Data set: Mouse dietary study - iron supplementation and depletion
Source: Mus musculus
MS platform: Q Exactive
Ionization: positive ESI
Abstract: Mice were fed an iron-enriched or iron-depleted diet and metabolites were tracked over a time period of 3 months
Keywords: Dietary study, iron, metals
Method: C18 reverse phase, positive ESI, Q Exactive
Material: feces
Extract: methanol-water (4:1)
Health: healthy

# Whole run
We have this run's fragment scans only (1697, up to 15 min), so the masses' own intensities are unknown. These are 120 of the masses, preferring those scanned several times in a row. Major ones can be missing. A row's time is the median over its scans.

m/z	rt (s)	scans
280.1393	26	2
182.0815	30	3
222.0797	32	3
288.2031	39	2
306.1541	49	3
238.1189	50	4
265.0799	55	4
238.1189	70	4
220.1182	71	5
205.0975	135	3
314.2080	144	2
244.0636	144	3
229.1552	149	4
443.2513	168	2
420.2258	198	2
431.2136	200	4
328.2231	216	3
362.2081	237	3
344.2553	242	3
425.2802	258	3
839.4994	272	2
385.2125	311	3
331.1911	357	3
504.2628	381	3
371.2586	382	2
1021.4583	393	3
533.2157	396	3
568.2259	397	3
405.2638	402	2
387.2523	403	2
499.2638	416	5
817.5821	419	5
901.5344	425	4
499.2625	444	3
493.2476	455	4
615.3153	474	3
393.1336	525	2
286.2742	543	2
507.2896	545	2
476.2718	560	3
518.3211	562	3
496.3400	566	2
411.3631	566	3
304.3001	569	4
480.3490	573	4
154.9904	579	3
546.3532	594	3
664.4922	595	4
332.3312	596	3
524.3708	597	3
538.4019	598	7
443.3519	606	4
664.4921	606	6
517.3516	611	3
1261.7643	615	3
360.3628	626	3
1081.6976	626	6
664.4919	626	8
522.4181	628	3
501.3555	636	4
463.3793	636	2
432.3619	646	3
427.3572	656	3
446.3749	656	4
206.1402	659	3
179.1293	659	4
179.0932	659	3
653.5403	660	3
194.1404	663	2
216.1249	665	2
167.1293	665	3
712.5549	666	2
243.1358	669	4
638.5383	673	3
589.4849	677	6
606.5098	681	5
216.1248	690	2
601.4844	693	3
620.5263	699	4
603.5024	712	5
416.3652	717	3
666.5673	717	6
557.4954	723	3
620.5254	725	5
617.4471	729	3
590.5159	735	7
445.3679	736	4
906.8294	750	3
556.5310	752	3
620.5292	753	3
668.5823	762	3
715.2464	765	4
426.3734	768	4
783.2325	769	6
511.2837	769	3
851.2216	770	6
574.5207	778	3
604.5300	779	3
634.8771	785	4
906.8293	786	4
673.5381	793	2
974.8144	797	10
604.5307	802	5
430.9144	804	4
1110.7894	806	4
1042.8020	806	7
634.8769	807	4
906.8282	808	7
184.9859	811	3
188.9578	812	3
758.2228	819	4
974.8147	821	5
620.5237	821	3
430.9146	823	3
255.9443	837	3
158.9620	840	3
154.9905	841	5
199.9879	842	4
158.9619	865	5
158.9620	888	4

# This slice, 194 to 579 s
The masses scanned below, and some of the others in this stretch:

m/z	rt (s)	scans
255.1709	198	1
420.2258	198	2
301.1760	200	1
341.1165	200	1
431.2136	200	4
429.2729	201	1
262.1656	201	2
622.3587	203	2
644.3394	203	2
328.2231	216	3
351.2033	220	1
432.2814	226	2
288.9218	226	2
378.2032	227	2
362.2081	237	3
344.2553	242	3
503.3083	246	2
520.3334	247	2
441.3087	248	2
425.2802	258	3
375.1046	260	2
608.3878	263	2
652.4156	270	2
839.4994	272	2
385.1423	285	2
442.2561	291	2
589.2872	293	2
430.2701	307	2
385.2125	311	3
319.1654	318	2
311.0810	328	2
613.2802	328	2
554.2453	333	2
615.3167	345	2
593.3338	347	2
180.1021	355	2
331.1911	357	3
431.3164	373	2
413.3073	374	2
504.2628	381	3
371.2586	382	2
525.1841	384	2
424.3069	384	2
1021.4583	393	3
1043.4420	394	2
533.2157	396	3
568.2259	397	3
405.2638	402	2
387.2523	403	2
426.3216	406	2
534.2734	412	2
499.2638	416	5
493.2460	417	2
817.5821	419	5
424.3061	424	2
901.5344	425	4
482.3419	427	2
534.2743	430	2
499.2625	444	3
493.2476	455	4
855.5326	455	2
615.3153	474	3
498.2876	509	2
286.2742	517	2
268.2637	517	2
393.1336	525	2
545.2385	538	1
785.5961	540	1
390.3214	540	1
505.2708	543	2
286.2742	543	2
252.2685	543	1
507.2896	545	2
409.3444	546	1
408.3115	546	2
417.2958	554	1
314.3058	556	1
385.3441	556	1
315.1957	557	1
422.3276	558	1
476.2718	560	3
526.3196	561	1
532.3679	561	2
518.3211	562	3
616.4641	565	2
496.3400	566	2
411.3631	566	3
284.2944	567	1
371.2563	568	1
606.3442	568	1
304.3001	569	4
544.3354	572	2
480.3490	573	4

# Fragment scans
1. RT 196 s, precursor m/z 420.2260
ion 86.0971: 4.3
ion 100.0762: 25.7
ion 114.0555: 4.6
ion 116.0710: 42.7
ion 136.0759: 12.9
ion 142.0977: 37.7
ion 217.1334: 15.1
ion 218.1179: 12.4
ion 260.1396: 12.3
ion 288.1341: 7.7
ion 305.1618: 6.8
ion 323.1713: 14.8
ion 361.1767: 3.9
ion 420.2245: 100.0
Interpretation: Likely formula C20H29N5O5 ([M+H]+, ion C20H30N5O5+). Likely class: Carboxylic acids and derivatives.
Annotated peaks:
  420.2245 = precursor
  361.1767 = C19H25N2O5+ (CH5N3 lost)
  323.1713 = C15H23N4O4+ (C5H7NO lost)
  305.1618 = C15H21N4O3+
  288.1341 = C15H18N3O3+
  260.1396 = C14H18N3O2+
  218.1179 = C13H16NO2+
  217.1334 = C13H17N2O+
  142.0977 = C6H12N3O+
  136.0759 = C8H10NO+
  116.0710 = C5H10NO2+
  114.0555 = C5H8NO2+
  100.0762 = C5H10NO+
  86.0971 = C5H12N+
Structure candidates for C20H29N5O5 [M+H]+, most likely first:
  NC(N)=NCCCCC(=O)NC(Cc1ccc(O)cc1)C(=O)N1CCCC1C(=O)O (in silico) (0.23)
  not listed (0.77)

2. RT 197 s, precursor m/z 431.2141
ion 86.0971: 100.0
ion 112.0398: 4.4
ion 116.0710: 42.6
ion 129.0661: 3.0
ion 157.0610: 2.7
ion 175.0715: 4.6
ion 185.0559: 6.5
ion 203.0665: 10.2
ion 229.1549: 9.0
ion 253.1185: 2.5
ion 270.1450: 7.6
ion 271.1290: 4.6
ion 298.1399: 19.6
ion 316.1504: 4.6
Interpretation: Likely formula C18H30N4O8 ([M+H]+, ion C18H31N4O8+). Likely class: Polypeptides.
Annotated peaks:
  316.1504 = C13H22N3O6+
  298.1399 = C13H20N3O5+
  271.1290 = C12H19N2O5+
  270.1450 = C12H20N3O4+
  229.1549 = C11H21N2O3+
  203.0665 = C7H11N2O5+
  185.0559 = C7H9N2O4+
  175.0715 = C6H11N2O4+
  116.0710 = C5H10NO2+
  112.0398 = C5H6NO2+
  86.0971 = C5H12N+
Structure candidates for C18H30N4O8 [M+H]+, most likely first:
  CC(C)CC(NC(=O)C(CO)NC(=O)C(N)CC(=O)O)C(=O)N1CCCC1C(=O)O (in silico) (0.05)
  CCC(C)C(NC(=O)C(CO)NC(=O)C(N)CC(=O)O)C(=O)N1CCCC1C(=O)O (in silico) (0.05)
  CC(C)CC(NC(=O)C(CC(=O)O)NC(=O)C(N)CO)C(=O)N1CCCC1C(=O)O (in silico) (0.04)
  not listed (0.86)

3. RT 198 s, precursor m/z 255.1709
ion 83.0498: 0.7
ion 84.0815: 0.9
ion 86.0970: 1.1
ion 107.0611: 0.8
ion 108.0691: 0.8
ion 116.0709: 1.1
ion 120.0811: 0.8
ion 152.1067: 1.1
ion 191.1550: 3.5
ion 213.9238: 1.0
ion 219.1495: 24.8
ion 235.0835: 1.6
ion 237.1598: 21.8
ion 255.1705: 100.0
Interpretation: Likely formula C13H22N2O3 ([M+H]+, ion C13H23N2O3+).
Annotated peaks:
  255.1705 = precursor
  237.1598 = C13H21N2O2+ (H2O lost)
  219.1495 = C13H19N2O+ (2 H2O lost)
  191.1550 = C12H19N2+ (CH2O2 + H2O lost)
  152.1067 = C9H14NO+
  116.0709 = C5H10NO2+
  86.0970 = C5H12N+
Structure candidates for C13H22N2O3 [M+H]+, most likely first:
  O=C(O)CCCCCCCCC(O)c1cnc[nH]1 (in silico) (0.11)
  not listed (0.89)

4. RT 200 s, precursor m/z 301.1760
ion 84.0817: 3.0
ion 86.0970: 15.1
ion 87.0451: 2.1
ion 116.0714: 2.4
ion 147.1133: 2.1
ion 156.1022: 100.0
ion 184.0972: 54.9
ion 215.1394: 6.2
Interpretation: Tentative composition C14H25N2O5+. This ion alone may not settle the call.
Annotated peaks:
  215.1394 = C10H19N2O3+ (C4H6O2 lost)
  184.0972 = C9H14NO3+
  156.1022 = C8H14NO2+
  86.0970 = C5H12N+

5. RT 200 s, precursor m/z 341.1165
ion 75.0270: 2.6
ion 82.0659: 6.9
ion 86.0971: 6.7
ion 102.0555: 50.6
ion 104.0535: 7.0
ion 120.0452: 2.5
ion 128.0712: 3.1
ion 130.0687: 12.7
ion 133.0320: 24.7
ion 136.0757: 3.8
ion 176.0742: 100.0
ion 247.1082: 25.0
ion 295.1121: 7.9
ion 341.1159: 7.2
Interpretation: Tentative composition C15H21N2O5S+.
Annotated peaks:
  341.1159 = precursor
  295.1121 = C14H19N2O3S+ (CH2O2 lost)
  247.1082 = C13H15N2O3+ (C2H6O2S lost)
  176.0742 = C7H14NO2S+
  133.0320 = C5H9O2S+
  130.0687 = C6H12NS+
  104.0535 = C4H10NS+
  102.0555 = C4H8NO2+
  86.0971 = C5H12N+
  82.0659 = C5H8N+

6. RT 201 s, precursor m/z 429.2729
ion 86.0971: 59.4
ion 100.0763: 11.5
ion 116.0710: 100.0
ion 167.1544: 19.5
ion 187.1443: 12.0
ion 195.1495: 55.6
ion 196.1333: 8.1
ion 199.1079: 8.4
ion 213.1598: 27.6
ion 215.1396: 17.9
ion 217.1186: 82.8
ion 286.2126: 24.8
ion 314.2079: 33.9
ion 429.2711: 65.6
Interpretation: Likely formula C20H36N4O6 ([M+H]+, ion C20H37N4O6+).
Annotated peaks:
  429.2711 = precursor
  314.2079 = C15H28N3O4+
  286.2126 = C14H28N3O3+
  217.1186 = C9H17N2O4+
  215.1396 = C10H19N2O3+
  213.1598 = C11H21N2O2+
  199.1079 = C9H15N2O3+
  196.1333 = C11H18NO2+
  195.1495 = C11H19N2O+
  187.1443 = C9H19N2O2+
  167.1544 = C10H19N2+
  116.0710 = C5H10NO2+
  100.0763 = C5H10NO+
  86.0971 = C5H12N+

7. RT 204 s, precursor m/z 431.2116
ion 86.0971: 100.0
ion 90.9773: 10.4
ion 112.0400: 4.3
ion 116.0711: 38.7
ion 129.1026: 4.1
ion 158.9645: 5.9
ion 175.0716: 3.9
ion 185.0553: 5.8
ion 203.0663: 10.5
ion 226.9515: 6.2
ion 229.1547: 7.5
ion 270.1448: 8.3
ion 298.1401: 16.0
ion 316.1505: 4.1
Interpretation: Likely formula C18H30N4O8 ([M+H]+, ion C18H31N4O8+).
Annotated peaks:
  316.1505 = C13H22N3O6+
  298.1401 = C13H20N3O5+
  270.1448 = C12H20N3O4+
  229.1547 = C11H21N2O3+
  203.0663 = C7H11N2O5+
  185.0553 = C7H9N2O4+
  129.1026 = C6H13N2O+
  116.0711 = C5H10NO2+
  112.0400 = C5H6NO2+
  86.0971 = C5H12N+
Structure candidates for C18H30N4O8 [M+H]+, most likely first:
  CC(C)CC(NC(=O)C(CO)NC(=O)C(N)CC(=O)O)C(=O)N1CCCC1C(=O)O (in silico) (0.05)
  CCC(C)C(NC(=O)C(CO)NC(=O)C(N)CC(=O)O)C(=O)N1CCCC1C(=O)O (in silico) (0.05)
  CC(C)CC(NC(=O)C(CC(=O)O)NC(=O)C(N)CO)C(=O)N1CCCC1C(=O)O (in silico) (0.04)
  not listed (0.86)

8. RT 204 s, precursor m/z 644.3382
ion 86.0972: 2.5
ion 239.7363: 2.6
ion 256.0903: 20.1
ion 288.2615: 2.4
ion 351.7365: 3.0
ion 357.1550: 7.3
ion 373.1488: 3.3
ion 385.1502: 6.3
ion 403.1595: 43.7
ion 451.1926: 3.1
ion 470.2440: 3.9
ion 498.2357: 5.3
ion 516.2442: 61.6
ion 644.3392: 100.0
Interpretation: Likely formula C29H47N7O8 ([M+Na]+, ion C29H47N7NaO8+). Likely class: Polypeptides. This ion alone may not settle the call.
Annotated peaks:
  644.3392 = precursor
  86.0972 = C5H12N+

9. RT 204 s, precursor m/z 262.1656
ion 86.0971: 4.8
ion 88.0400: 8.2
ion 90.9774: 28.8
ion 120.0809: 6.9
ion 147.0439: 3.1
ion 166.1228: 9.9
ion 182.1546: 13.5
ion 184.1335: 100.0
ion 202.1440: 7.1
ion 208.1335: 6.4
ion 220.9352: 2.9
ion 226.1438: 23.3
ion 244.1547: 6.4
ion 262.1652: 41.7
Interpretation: Likely formula C12H23NO5 ([M+H]+, ion C12H24NO5+).
Annotated peaks:
  262.1652 = precursor
  244.1547 = C12H22NO4+ (H2O lost)
  226.1438 = C12H20NO3+ (2 H2O lost)
  208.1335 = C12H18NO2+ (3 H2O lost)
  202.1440 = C10H20NO3+ (C2H4O2 lost)
  184.1335 = C10H18NO2+ (C2H6O3 lost)
  182.1546 = C11H20NO+ (CH4O4 lost)
  166.1228 = C10H16NO+
  120.0809 = C8H10N+
  88.0400 = C3H6NO2+
  86.0971 = C5H12N+

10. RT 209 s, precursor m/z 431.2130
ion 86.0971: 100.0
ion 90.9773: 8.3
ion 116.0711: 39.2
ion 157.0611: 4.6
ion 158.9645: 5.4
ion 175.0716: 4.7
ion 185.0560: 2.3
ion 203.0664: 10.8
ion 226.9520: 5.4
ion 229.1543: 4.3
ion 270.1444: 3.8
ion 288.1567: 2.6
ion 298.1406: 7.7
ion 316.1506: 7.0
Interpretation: Likely formula C18H30N4O8 ([M+H]+, ion C18H31N4O8+). Likely class: Polypeptides.
Annotated peaks:
  316.1506 = C13H22N3O6+
  298.1406 = C13H20N3O5+
  229.1543 = C11H21N2O3+
  203.0664 = C7H11N2O5+
  175.0716 = C6H11N2O4+
  157.0611 = C6H9N2O3+
  116.0711 = C5H10NO2+
  86.0971 = C5H12N+
Structure candidates for C18H30N4O8 [M+H]+, most likely first:
  CC(C)CC(NC(=O)C(CO)NC(=O)C(N)CC(=O)O)C(=O)N1CCCC1C(=O)O (in silico) (0.05)
  CCC(C)C(NC(=O)C(CO)NC(=O)C(N)CC(=O)O)C(=O)N1CCCC1C(=O)O (in silico) (0.05)
  CC(C)CC(NC(=O)C(CC(=O)O)NC(=O)C(N)CO)C(=O)N1CCCC1C(=O)O (in silico) (0.04)
  not listed (0.86)

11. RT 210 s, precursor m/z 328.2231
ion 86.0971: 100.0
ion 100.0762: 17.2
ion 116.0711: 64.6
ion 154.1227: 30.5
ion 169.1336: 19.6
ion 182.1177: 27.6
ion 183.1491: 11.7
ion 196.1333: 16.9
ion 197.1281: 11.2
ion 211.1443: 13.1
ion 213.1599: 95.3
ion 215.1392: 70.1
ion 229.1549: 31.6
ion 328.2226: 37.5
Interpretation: Likely formula C16H29N3O4 ([M+H]+, ion C16H30N3O4+).
Annotated peaks:
  328.2226 = precursor
  229.1549 = C11H21N2O3+ (C5H9NO lost)
  215.1392 = C10H19N2O3+
  213.1599 = C11H21N2O2+
  211.1443 = C11H19N2O2+
  197.1281 = C10H17N2O2+
  196.1333 = C11H18NO2+
  183.1491 = C10H19N2O+
  182.1177 = C10H16NO2+
  169.1336 = C9H17N2O+
  154.1227 = C9H16NO+
  116.0711 = C5H10NO2+
  100.0762 = C5H10NO+
  86.0971 = C5H12N+
Structure candidates for C16H29N3O4 [M+H]+, most likely first:
  Val-Leu-Pro, CC(C)CC(NC(=O)C(N)C(C)C)C(=O)N1CCCC1C(=O)O (0.15)
  Val-Ile-Pro, CCC(C)C(NC(=O)C(N)C(C)C)C(=O)N1CCCC1C(=O)O (0.10)
  Ile-Val-Pro, CCC(C)C(N)C(=O)NC(C(=O)N1CCCC1C(=O)O)C(C)C (0.05)
  Leu-Val-Pro, CC(C)CC(N)C(=O)NC(C(=O)N1CCCC1C(=O)O)C(C)C (0.05)
  not listed (0.65)

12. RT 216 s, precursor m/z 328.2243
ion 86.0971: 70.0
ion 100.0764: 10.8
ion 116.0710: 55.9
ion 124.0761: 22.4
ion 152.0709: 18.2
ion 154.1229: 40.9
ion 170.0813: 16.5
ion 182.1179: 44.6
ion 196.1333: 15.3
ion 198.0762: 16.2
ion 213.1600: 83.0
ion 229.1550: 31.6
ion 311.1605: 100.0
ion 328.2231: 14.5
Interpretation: Likely formula C16H29N3O4 ([M+H]+, ion C16H30N3O4+).
Annotated peaks:
  328.2231 = precursor
  229.1550 = C11H21N2O3+ (C5H9NO lost)
  213.1600 = C11H21N2O2+
  198.0762 = C9H12NO4+
  196.1333 = C11H18NO2+
  182.1179 = C10H16NO2+
  170.0813 = C8H12NO3+
  154.1229 = C9H16NO+
  152.0709 = C8H10NO2+
  124.0761 = C7H10NO+
  116.0710 = C5H10NO2+
  100.0764 = C5H10NO+
  86.0971 = C5H12N+
Structure candidates for C16H29N3O4 [M+H]+, most likely first:
  Val-Leu-Pro, CC(C)CC(NC(=O)C(N)C(C)C)C(=O)N1CCCC1C(=O)O (0.15)
  Val-Ile-Pro, CCC(C)C(NC(=O)C(N)C(C)C)C(=O)N1CCCC1C(=O)O (0.10)
  Ile-Val-Pro, CCC(C)C(N)C(=O)NC(C(=O)N1CCCC1C(=O)O)C(C)C (0.05)
  Leu-Val-Pro, CC(C)CC(N)C(=O)NC(C(=O)N1CCCC1C(=O)O)C(C)C (0.05)
  not listed (0.65)

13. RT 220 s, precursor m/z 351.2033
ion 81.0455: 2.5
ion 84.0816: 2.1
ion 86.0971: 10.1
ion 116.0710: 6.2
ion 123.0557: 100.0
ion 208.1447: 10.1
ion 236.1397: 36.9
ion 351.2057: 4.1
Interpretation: Likely formula C17H26N4O4 ([M+H]+, ion C17H27N4O4+).
Annotated peaks:
  351.2057 = precursor
  236.1397 = C12H18N3O2+
  208.1447 = C11H18N3O+
  123.0557 = C6H7N2O+
  116.0710 = C5H10NO2+
  86.0971 = C5H12N+

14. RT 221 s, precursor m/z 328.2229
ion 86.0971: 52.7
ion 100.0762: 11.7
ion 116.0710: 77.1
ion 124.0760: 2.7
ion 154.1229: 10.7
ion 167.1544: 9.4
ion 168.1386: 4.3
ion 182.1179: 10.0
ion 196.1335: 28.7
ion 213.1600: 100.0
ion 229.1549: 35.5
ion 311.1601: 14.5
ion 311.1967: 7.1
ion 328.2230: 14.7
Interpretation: Likely formula C16H29N3O4 ([M+H]+, ion C16H30N3O4+).
Annotated peaks:
  328.2230 = precursor
  311.1967 = C16H27N2O4+ (NH3 lost)
  229.1549 = C11H21N2O3+ (C5H9NO lost)
  213.1600 = C11H21N2O2+
  196.1335 = C11H18NO2+
  182.1179 = C10H16NO2+
  168.1386 = C10H18NO+
  167.1544 = C10H19N2+
  154.1229 = C9H16NO+
  116.0710 = C5H10NO2+
  100.0762 = C5H10NO+
  86.0971 = C5H12N+
Structure candidates for C16H29N3O4 [M+H]+, most likely first:
  Val-Leu-Pro, CC(C)CC(NC(=O)C(N)C(C)C)C(=O)N1CCCC1C(=O)O (0.15)
  Val-Ile-Pro, CCC(C)C(NC(=O)C(N)C(C)C)C(=O)N1CCCC1C(=O)O (0.10)
  Ile-Val-Pro, CCC(C)C(N)C(=O)NC(C(=O)N1CCCC1C(=O)O)C(C)C (0.05)
  Leu-Val-Pro, CC(C)CC(N)C(=O)NC(C(=O)N1CCCC1C(=O)O)C(C)C (0.05)
  not listed (0.65)

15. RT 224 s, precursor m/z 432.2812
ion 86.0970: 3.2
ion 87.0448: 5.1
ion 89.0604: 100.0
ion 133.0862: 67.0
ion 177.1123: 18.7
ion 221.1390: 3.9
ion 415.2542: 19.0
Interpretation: Likely Nonaethylene glycol, OCCOCCOCCOCCOCCOCCOCCOCCOCCO (C18H38O10, [M+NH4]+).
Annotated peaks:
  415.2542 = C18H39O10+ (NH3 lost)
  177.1123 = C8H17O4+ (piece *CCOCCOCCOCCO)
  133.0862 = C6H13O3+ (piece *CCOCCOCCO)
  89.0604 = C4H9O2+ (piece *CCOCCO)
  87.0448 = C4H7O2+
Structure candidates for C18H38O10 [M+NH4]+, most likely first:
  Nonaethylene glycol, OCCOCCOCCOCCOCCOCCOCCOCCOCCO (0.88)
  not listed (0.12)

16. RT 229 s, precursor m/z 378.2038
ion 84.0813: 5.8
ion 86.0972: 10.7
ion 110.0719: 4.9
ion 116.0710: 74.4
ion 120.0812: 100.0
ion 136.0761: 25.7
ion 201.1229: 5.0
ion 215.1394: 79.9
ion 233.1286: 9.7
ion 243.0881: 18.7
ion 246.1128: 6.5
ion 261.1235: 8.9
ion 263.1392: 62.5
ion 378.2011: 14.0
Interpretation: Tentative composition C19H28N3O5+. Likely class: Carboxylic acids and derivatives.
Annotated peaks:
  378.2011 = precursor
  263.1392 = C14H19N2O3+
  261.1235 = C14H17N2O3+
  246.1128 = C14H16NO3+
  233.1286 = C13H17N2O2+
  215.1394 = C10H19N2O3+
  201.1229 = C9H17N2O3+
  136.0761 = C8H10NO+
  120.0812 = C8H10N+
  116.0710 = C5H10NO2+
  110.0719 = C5H8N3+
  86.0972 = C5H12N+
  84.0813 = C5H10N+

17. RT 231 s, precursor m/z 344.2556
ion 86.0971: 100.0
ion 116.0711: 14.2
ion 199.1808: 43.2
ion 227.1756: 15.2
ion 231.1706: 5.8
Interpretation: Likely formula C17H33N3O4 ([M+H]+, ion C17H34N3O4+).
Annotated peaks:
  231.1706 = C11H23N2O3+
  227.1756 = C12H23N2O2+
  199.1808 = C11H23N2O+
  116.0711 = C5H10NO2+
  86.0971 = C5H12N+
Structure candidates for C17H33N3O4 [M+H]+, most likely first:
  Ile-Ile-Val, CCC(C)C(N)C(=O)NC(C(=O)NC(C(=O)O)C(C)C)C(C)CC (0.18)
  Leu-Ile-Val, CCC(C)C(NC(=O)C(N)CC(C)C)C(=O)NC(C(=O)O)C(C)C (0.07)
  Ile-Leu-Val, CCC(C)C(N)C(=O)NC(CC(C)C)C(=O)NC(C(=O)O)C(C)C (0.07)
  Leu-Leu-Val, CC(C)CC(N)C(=O)NC(CC(C)C)C(=O)NC(C(=O)O)C(C)C (0.05)
  not listed (0.63)

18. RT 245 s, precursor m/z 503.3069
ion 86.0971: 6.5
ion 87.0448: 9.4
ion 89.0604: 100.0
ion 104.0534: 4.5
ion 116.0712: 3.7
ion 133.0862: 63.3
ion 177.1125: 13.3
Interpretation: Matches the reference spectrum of undecaethylene glycol. Formula C22H46O12, ion [M+H]+, structure C(COCCOCCOCCOCCO)OCCOCCOCCOCCOCCOCCO.
Annotated peaks:
  177.1125 = C8H17O4+ (piece *CCOCCOCCOCCO)
  133.0862 = C6H13O3+ (piece *CCOCCOCCO)
  89.0604 = C4H9O2+ (piece *CCOCCO)
  87.0448 = C4H7O2+

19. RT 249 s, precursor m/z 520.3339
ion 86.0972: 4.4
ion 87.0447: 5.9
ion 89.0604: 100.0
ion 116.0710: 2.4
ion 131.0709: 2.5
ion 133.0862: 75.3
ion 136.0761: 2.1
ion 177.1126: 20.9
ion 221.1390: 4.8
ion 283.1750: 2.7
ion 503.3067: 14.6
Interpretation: Elutes with scan 18, and together they fit one molecule, C22H46O12, as [M+H]+ there and [M+NH4]+ here. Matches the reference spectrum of undecaethylene glycol. Formula C22H46O12, ion [M+NH4]+, structure OCCOCCOCCOCCOCCOCCOCCOCCOCCOCCOCCO.
Annotated peaks:
  503.3067 = C22H47O12+ (NH3 lost)
  221.1390 = C10H21O5+ (piece *CCOCCOCCOCCOCCO)
  177.1126 = C8H17O4+ (piece *CCOCCOCCOCCO)
  133.0862 = C6H13O3+ (piece *CCOCCOCCO)
  131.0709 = C6H11O3+
  89.0604 = C4H9O2+ (piece *CCOCCO)
  87.0447 = C4H7O2+

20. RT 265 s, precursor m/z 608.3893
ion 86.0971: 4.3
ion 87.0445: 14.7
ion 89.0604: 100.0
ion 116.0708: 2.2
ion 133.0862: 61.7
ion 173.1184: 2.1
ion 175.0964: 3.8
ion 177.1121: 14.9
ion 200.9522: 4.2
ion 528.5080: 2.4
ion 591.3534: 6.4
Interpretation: C26H54O14, seen as [M+NH4]+; assigned to HO-PEG13-OH, OCCOCCOCCOCCOCCOCCOCCOCCOCCOCCOCCOCCOCCO. Likely class: Organooxygen compounds.
Annotated peaks:
  177.1121 = C8H17O4+ (piece *CCOCCOCCOCCO)
  133.0862 = C6H13O3+ (piece *CCOCCOCCO)
  89.0604 = C4H9O2+ (piece *CCOCCO)
  87.0445 = C4H7O2+
Structure candidates for C26H54O14 [M+NH4]+, most likely first:
  HO-PEG13-OH, OCCOCCOCCOCCOCCOCCOCCOCCOCCOCCOCCOCCOCCO (0.96)
  not listed (0.04)

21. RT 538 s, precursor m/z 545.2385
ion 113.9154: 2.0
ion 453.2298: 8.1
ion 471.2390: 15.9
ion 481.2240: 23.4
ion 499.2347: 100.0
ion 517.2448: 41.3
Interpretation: Formula only (level 4): ion C29H37O10+; adduct uncertain.
Annotated peaks:
  517.2448 = C28H37O9+ (CO lost)
  499.2347 = C28H35O8+ (CH2O2 lost)
  481.2240 = C28H33O7+ (CH2O2 + H2O lost)
  471.2390 = C27H35O7+ (C2H2O3 lost)
  453.2298 = C27H33O6+ (C2H4O4 lost)

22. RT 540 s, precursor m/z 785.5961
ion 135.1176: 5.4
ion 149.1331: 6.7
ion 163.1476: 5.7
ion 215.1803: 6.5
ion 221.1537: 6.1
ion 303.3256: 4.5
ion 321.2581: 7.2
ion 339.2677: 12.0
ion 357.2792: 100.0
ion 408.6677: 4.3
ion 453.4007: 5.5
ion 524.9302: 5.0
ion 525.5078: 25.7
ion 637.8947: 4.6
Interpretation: The ion is C48H81O8+. This scan alone may not settle the call.
Annotated peaks:
  357.2792 = C24H37O2+
  339.2677 = C24H35O+
  321.2581 = C24H33+
  221.1537 = C14H21O2+
  215.1803 = C16H23+
  163.1476 = C12H19+
  149.1331 = C11H17+
  135.1176 = C10H15+

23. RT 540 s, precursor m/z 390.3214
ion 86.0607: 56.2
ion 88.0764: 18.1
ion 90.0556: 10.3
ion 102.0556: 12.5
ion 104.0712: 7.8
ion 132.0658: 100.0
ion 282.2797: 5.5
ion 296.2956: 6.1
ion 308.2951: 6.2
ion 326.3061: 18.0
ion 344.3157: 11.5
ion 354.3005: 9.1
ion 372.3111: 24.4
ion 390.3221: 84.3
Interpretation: Likely formula C21H43NO5 ([M+H]+, ion C21H44NO5+).
Annotated peaks:
  390.3221 = precursor
  372.3111 = C21H42NO4+ (H2O lost)
  354.3005 = C21H40NO3+ (2 H2O lost)
  344.3157 = C20H42NO3+ (CH2O2 lost)
  326.3061 = C20H40NO2+ (CH2O2 + H2O lost)
  308.2951 = C20H38NO+
  296.2956 = C19H38NO+ (C2H6O4 lost)
  282.2797 = C18H36NO+
  132.0658 = C5H10NO3+
  104.0712 = C4H10NO2+
  102.0556 = C4H8NO2+
  90.0556 = C3H8NO2+
  88.0764 = C4H10NO+
  86.0607 = C4H8NO+
Structure candidates for C21H43NO5 [M+H]+, most likely first:
  CCCCCCCCCCCCCCC(O)C(O)C(CO)NC(C)C(=O)O (in silico) (0.18)
  not listed (0.82)

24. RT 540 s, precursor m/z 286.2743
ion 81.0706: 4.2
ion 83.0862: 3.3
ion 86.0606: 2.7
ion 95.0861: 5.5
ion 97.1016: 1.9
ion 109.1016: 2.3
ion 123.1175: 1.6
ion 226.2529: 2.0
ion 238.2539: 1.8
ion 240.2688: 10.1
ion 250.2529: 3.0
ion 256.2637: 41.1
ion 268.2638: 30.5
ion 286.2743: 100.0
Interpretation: The ion is C17H36NO2+.
Annotated peaks:
  286.2743 = precursor
  268.2638 = C17H34NO+ (H2O lost)
  256.2637 = C16H34NO+ (CH2O lost)
  250.2529 = C17H32N+ (2 H2O lost)
  240.2688 = C16H34N+ (CH2O2 lost)
  238.2539 = C16H32N+ (CH4O2 lost)
  226.2529 = C15H32N+ (C2H4O2 lost)
  109.1016 = C8H13+
  97.1016 = C7H13+
  95.0861 = C7H11+
  86.0606 = C4H8NO+
  83.0862 = C6H11+
  81.0706 = C6H9+

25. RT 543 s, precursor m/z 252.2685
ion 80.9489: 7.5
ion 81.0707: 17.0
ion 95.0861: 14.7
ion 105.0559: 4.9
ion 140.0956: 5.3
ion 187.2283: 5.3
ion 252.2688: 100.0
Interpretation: The ion is C17H34N+.
Annotated peaks:
  252.2688 = precursor
  95.0861 = C7H11+
  81.0707 = C6H9+

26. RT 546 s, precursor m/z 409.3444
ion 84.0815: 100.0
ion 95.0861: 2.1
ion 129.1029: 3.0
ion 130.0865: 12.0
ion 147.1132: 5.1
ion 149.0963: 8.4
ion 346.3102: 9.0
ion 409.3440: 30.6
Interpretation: Likely formula C24H44N2O3 ([M+H]+, ion C24H45N2O3+).
Annotated peaks:
  409.3440 = precursor
  346.3102 = C23H40NO+ (CH5NO2 lost)
  149.0963 = C10H13O+
  147.1132 = C6H15N2O2+
  130.0865 = C6H12NO2+
  84.0815 = C5H10N+

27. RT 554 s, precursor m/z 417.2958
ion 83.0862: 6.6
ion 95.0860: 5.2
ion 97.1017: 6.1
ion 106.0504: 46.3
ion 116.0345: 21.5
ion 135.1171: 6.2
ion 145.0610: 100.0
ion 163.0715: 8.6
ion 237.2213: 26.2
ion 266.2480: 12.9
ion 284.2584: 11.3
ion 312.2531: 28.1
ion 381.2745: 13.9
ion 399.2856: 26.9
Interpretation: Likely formula C21H40N2O6 ([M+H]+, ion C21H41N2O6+).
Annotated peaks:
  399.2856 = C21H39N2O5+ (H2O lost)
  381.2745 = C21H37N2O4+ (2 H2O lost)
  312.2531 = C18H34NO3+
  284.2584 = C17H34NO2+
  266.2480 = C17H32NO+
  237.2213 = C16H29O+
  163.0715 = C5H11N2O4+
  145.0610 = C5H9N2O3+
  135.1171 = C10H15+
  116.0345 = C4H6NO3+
  106.0504 = C3H8NO3+
  97.1017 = C7H13+
  95.0860 = C7H11+
  83.0862 = C6H11+
Structure candidates for C21H40N2O6 [M+H]+, most likely first:
  CCCCCCCCCCCCCC(O)CC(=O)NCC(=O)NC(CO)C(=O)O (in silico) (0.15)
  CC(C)CCCCCCCCCCC(O)CC(=O)NCC(=O)NC(CO)C(=O)O (in silico) (0.06)
  not listed (0.79)

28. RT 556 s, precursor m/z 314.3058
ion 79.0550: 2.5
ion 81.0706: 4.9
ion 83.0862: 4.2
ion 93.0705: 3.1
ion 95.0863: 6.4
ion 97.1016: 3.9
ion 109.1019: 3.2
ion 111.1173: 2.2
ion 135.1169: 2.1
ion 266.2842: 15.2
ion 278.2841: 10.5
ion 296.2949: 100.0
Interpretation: Likely formula C19H39NO2 ([M+H]+, ion C19H40NO2+).
Annotated peaks:
  296.2949 = C19H38NO+ (H2O lost)
  278.2841 = C19H36N+ (2 H2O lost)
  266.2842 = C18H36N+ (CH4O2 lost)
  95.0863 = C7H11+
  83.0862 = C6H11+
  81.0706 = C6H9+

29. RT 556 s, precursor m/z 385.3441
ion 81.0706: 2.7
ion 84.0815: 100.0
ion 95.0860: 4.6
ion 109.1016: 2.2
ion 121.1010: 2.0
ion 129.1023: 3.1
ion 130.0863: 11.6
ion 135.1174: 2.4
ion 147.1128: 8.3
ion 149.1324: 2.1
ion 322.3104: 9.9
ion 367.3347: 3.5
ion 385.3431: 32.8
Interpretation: Likely formula C22H44N2O3 ([M+H]+, ion C22H45N2O3+).
Annotated peaks:
  385.3431 = precursor
  322.3104 = C21H40NO+ (CH5NO2 lost)
  147.1128 = C6H15N2O2+
  130.0863 = C6H12NO2+
  95.0860 = C7H11+
  84.0815 = C5H10N+
Structure candidates for C22H44N2O3 [M+H]+, most likely first:
  2-amino-6-(hexadecanoylamino)hexanoic acid, CCCCCCCCCCCCCCCC(=O)NCCCCC(N)C(=O)O (0.18)
  Lys-C16:0, CCCCCCCCCCCCCCCC(=O)NC(CCCCN)C(=O)O (0.12)
  not listed (0.70)

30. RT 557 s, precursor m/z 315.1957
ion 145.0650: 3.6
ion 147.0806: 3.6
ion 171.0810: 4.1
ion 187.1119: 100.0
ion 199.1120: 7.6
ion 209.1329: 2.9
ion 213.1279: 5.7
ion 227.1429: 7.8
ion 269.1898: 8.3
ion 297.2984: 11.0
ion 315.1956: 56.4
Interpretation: [M+H]+ of 1,4a-dimethyl-9-oxo-7-propan-2-yl-3,4,10,10a-tetrahydro-2H-phenanthrene-1-carboxylic acid (C20H26O3); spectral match. C1C(=O)c2cc(C(C)C)ccc2C2(C)CCCC(C)(C(=O)O)C12.
Annotated peaks:
  315.1956 = precursor
  269.1898 = C19H25O+ (CH2O2 lost)
  227.1429 = C16H19O+ (C4H8O2 lost)
  213.1279 = C15H17O+
  209.1329 = C16H17+
  199.1120 = C14H15O+
  187.1119 = C13H15O+
  171.0810 = C12H11O+
  147.0806 = C10H11O+
  145.0650 = C10H9O+

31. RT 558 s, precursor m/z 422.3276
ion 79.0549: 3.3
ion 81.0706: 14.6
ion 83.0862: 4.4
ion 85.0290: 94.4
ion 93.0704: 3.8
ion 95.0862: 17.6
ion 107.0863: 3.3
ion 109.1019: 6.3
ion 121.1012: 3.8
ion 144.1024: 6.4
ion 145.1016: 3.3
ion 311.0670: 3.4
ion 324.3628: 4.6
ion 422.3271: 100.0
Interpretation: The ion is C25H44NO4+.
Annotated peaks:
  422.3271 = precursor
  144.1024 = C7H14NO2+
  121.1012 = C9H13+
  109.1019 = C8H13+
  95.0862 = C7H11+
  85.0290 = C4H5O2+
  83.0862 = C6H11+
  81.0706 = C6H9+

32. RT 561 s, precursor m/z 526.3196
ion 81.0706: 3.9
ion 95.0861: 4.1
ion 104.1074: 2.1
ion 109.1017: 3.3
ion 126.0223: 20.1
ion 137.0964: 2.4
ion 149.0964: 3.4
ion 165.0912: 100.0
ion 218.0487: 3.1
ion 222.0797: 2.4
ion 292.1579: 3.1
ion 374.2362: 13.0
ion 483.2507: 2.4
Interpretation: Likely formula C28H47NO6S ([M+H]+, ion C28H48NO6S+). Likely class: Prenol lipids.
Annotated peaks:
  374.2362 = C19H36NO4S+
  165.0912 = C10H13O2+
  126.0223 = C2H8NO3S+
  95.0861 = C7H11+
Structure candidates for C28H47NO6S [M+H]+, most likely first:
  Cc1c(C)c2c(c(C)c1O)CCC(C)(CCCC(C)CCCC(C)CCC(=O)NCCS(=O)(=O)O)O2 (in silico) (0.17)
  not listed (0.83)

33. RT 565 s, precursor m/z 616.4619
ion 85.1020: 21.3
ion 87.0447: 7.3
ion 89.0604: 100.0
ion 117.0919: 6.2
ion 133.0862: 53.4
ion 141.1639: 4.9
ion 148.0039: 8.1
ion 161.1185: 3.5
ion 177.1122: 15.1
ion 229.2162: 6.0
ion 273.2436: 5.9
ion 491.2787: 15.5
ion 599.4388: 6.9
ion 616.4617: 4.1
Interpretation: Likely formula C30H62O11 ([M+NH4]+, ion C30H66NO11+).
Annotated peaks:
  616.4617 = precursor
  599.4388 = C30H63O11+ (NH3 lost)
  273.2436 = C16H33O3+
  229.2162 = C14H29O2+
  177.1122 = C8H17O4+
  141.1639 = C10H21+
  133.0862 = C6H13O3+
  117.0919 = C6H13O2+
  89.0604 = C4H9O2+
  87.0447 = C4H7O2+
  85.1020 = C6H13+
Structure candidates for C30H62O11 [M+NH4]+, most likely first:
  CCCCCCCCCCOCCOCCOCCOCCOCCOCCOCCOCCOCCOCCO (0.46)
  not listed (0.54)

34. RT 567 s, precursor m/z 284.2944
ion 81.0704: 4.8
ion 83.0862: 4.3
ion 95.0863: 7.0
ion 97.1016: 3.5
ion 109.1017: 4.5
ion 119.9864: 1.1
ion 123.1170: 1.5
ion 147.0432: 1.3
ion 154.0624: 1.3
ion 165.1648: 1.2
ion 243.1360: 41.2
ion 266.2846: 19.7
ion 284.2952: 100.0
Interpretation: The ion is C18H38NO+. May be an in-source fragment.

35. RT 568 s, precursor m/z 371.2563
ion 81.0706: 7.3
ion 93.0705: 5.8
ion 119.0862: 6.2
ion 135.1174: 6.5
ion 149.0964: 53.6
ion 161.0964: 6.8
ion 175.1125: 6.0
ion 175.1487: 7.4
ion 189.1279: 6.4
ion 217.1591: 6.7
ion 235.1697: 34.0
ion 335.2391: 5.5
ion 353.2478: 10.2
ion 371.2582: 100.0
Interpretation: Likely 3-oxochola-4,6-dien-24-oate, CC(CCC(=O)O)C1CCC2C3C=CC4=CC(=O)CCC4(C)C3CCC12C (C24H34O3, [M+H]+).
Annotated peaks:
  371.2582 = precursor
  353.2478 = C24H33O2+ (H2O lost)
  335.2391 = C24H31O+ (2 H2O lost)
  235.1697 = C15H23O2+
  217.1591 = C15H21O+
  189.1279 = C13H17O+
  175.1487 = C13H19+
  175.1125 = C12H15O+
  161.0964 = C11H13O+
  149.0964 = C10H13O+
  135.1174 = C10H15+
  119.0862 = C9H11+
  93.0705 = C7H9+
  81.0706 = C6H9+
Structure candidates for C24H34O3 [M+H]+, most likely first:
  3-oxochola-4,6-dien-24-oate, CC(CCC(=O)O)C1CCC2C3C=CC4=CC(=O)CCC4(C)C3CCC12C (0.85)
  not listed (0.15)

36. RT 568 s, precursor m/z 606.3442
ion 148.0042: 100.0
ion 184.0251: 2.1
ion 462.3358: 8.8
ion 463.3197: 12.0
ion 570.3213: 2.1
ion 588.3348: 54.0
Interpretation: Likely formula C31H53NO7S ([M+Na]+, ion C31H53NNaO7S+).
Annotated peaks:
  588.3348 = C31H51NNaO6S+ (H2O lost)
Structure candidates for C31H53NO7S [M+Na]+, most likely first:
  CC(CCC(=O)NCCS(=O)(=O)O)C1CCC2C3C(OC4CCOCC4)CC4CC(O)CCC4(C)C3CCC12C (0.06)
  CC(CCC(=O)NCCS(=O)(=O)O)C(=O)CCC(C)C1CCC2C3C(O)CC4CC(O)CCC4(C)C3CCC12C (in silico) (0.06)
  not listed (0.88)

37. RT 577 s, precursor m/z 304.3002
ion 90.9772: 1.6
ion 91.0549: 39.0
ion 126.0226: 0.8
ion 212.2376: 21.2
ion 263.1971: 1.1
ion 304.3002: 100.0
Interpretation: The ion is C21H38N+.
Annotated peaks:
  304.3002 = precursor
  212.2376 = C14H30N+ (C7H8 lost)
  91.0549 = C7H7+

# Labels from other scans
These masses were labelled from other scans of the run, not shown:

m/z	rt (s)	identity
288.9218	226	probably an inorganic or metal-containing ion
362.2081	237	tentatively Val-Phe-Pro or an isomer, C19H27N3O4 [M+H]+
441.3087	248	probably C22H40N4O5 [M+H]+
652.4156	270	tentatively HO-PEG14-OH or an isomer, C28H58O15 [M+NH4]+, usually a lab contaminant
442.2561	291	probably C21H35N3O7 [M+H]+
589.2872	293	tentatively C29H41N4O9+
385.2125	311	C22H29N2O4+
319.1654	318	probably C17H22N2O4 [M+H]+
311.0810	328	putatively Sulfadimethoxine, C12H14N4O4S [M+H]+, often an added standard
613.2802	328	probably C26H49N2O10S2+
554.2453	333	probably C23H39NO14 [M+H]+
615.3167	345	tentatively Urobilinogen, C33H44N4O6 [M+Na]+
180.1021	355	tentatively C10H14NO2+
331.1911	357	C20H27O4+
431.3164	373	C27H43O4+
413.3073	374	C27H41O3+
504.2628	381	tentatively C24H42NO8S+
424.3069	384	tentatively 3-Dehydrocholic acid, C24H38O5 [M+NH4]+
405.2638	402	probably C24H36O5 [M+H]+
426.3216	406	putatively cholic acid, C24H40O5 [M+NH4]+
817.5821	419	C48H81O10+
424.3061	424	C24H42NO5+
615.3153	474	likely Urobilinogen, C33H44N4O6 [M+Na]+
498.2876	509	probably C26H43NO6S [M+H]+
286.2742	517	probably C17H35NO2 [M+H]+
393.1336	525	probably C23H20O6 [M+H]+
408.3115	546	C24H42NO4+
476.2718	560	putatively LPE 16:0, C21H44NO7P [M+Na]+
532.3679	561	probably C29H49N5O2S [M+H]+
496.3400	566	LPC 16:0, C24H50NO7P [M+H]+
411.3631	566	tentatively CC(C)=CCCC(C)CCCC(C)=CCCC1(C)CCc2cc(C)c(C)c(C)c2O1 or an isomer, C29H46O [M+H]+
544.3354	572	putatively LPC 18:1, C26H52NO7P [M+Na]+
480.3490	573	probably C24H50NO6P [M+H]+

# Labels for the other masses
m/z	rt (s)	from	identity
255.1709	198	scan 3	probably C13H22N2O3 [M+H]+
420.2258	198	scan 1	probably C20H29N5O5 [M+H]+
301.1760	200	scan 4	tentatively C14H25N2O5+
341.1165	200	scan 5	tentatively C15H21N2O5S+
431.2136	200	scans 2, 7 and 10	probably C18H30N4O8 [M+H]+
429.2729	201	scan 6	probably C20H36N4O6 [M+H]+
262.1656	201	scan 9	probably C12H23NO5 [M+H]+
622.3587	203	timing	probably [M+H]+ of the molecule that gives 644.3394 (C29H47N7O8)
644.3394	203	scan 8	probably C29H47N7O8 [M+Na]+
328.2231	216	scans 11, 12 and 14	probably C16H29N3O4 [M+H]+
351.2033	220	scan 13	probably C17H26N4O4 [M+H]+
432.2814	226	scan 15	likely Nonaethylene glycol, C18H38O10 [M+NH4]+, usually a lab contaminant
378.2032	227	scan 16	tentatively C19H28N3O5+
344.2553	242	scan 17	probably C17H33N3O4 [M+H]+
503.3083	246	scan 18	putatively undecaethylene glycol, C22H46O12 [M+H]+, usually a lab contaminant
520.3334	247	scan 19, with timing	probably [M+NH4]+ of the molecule that gives 503.3083 (putatively undecaethylene glycol), usually a lab contaminant
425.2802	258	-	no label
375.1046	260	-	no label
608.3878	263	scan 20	HO-PEG13-OH, C26H54O14 [M+NH4]+, usually a lab contaminant
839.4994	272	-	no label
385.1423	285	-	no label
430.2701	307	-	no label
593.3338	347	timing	probably [M+H]+ of the molecule that gives 615.3167 (tentatively Urobilinogen)
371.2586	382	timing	probably [M+H-2H2O]+ of the molecule that gives 424.3069 (tentatively 3-Dehydrocholic acid)
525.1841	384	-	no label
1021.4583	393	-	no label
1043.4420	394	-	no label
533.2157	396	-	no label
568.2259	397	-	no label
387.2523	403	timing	probably [M+H-H2O]+ of the molecule that gives 405.2638 (C24H36O5)
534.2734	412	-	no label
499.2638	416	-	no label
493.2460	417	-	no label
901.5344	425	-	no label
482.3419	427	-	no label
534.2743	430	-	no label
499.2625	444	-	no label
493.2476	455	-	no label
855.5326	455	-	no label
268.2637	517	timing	probably [M+H-H2O]+ of the molecule that gives 286.2742 (C17H35NO2)
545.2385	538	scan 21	C29H37O10+
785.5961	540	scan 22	probably C48H81O8+
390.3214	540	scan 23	probably C21H43NO5 [M+H]+
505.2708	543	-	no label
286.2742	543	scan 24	C17H36NO2+
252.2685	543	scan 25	C17H34N+
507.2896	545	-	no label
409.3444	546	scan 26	probably C24H44N2O3 [M+H]+
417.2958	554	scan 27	probably C21H40N2O6 [M+H]+
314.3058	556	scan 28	probably C19H39NO2 [M+H]+
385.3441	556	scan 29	probably C22H44N2O3 [M+H]+
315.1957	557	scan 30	putatively 1,4a-dimethyl-9-oxo-7-propan-2-yl-3,4,10,10a-tetrahydro-2H-phenanthrene-1-carboxylic acid, C20H26O3 [M+H]+
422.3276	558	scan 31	C25H44NO4+
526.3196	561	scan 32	probably C28H47NO6S [M+H]+
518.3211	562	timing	probably [M+Na]+ of the molecule that gives 496.3400 (LPC 16:0)
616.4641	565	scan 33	probably C30H62O11 [M+NH4]+
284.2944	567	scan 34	probably C18H38NO+
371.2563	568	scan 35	likely 3-oxochola-4,6-dien-24-oate, C24H34O3 [M+H]+
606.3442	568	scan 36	probably C31H53NO7S [M+Na]+
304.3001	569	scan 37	C21H38N+

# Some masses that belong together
- At 203 s, 2 masses probably come from one molecule, C29H47N7O8: 644.3394 [M+Na]+ and 622.3587 [M+H]+.
- At 246 s, 2 masses probably come from one molecule, putatively undecaethylene glycol (C22H46O12), usually a lab contaminant: 503.3083 [M+H]+ and 520.3334 [M+NH4]+.
- At 345 s, 2 masses probably come from one molecule, tentatively Urobilinogen (C33H44N4O6): 615.3167 [M+Na]+ and 593.3338 [M+H]+.
- At 384 s, 2 masses probably come from one molecule, tentatively 3-Dehydrocholic acid (C24H38O5): 424.3069 [M+NH4]+ and 371.2586 [M+H-2H2O]+.
- At 402 s, 2 masses probably come from one molecule, C24H36O5: 405.2638 [M+H]+ and 387.2523 [M+H-H2O]+.
- At 517 s, 2 masses probably come from one molecule, C17H35NO2: 286.2742 [M+H]+ and 268.2637 [M+H-H2O]+.
- At 566 s, 2 masses probably come from one molecule, LPC 16:0 (C24H50NO7P): 496.3400 [M+H]+ and 518.3211 [M+Na]+.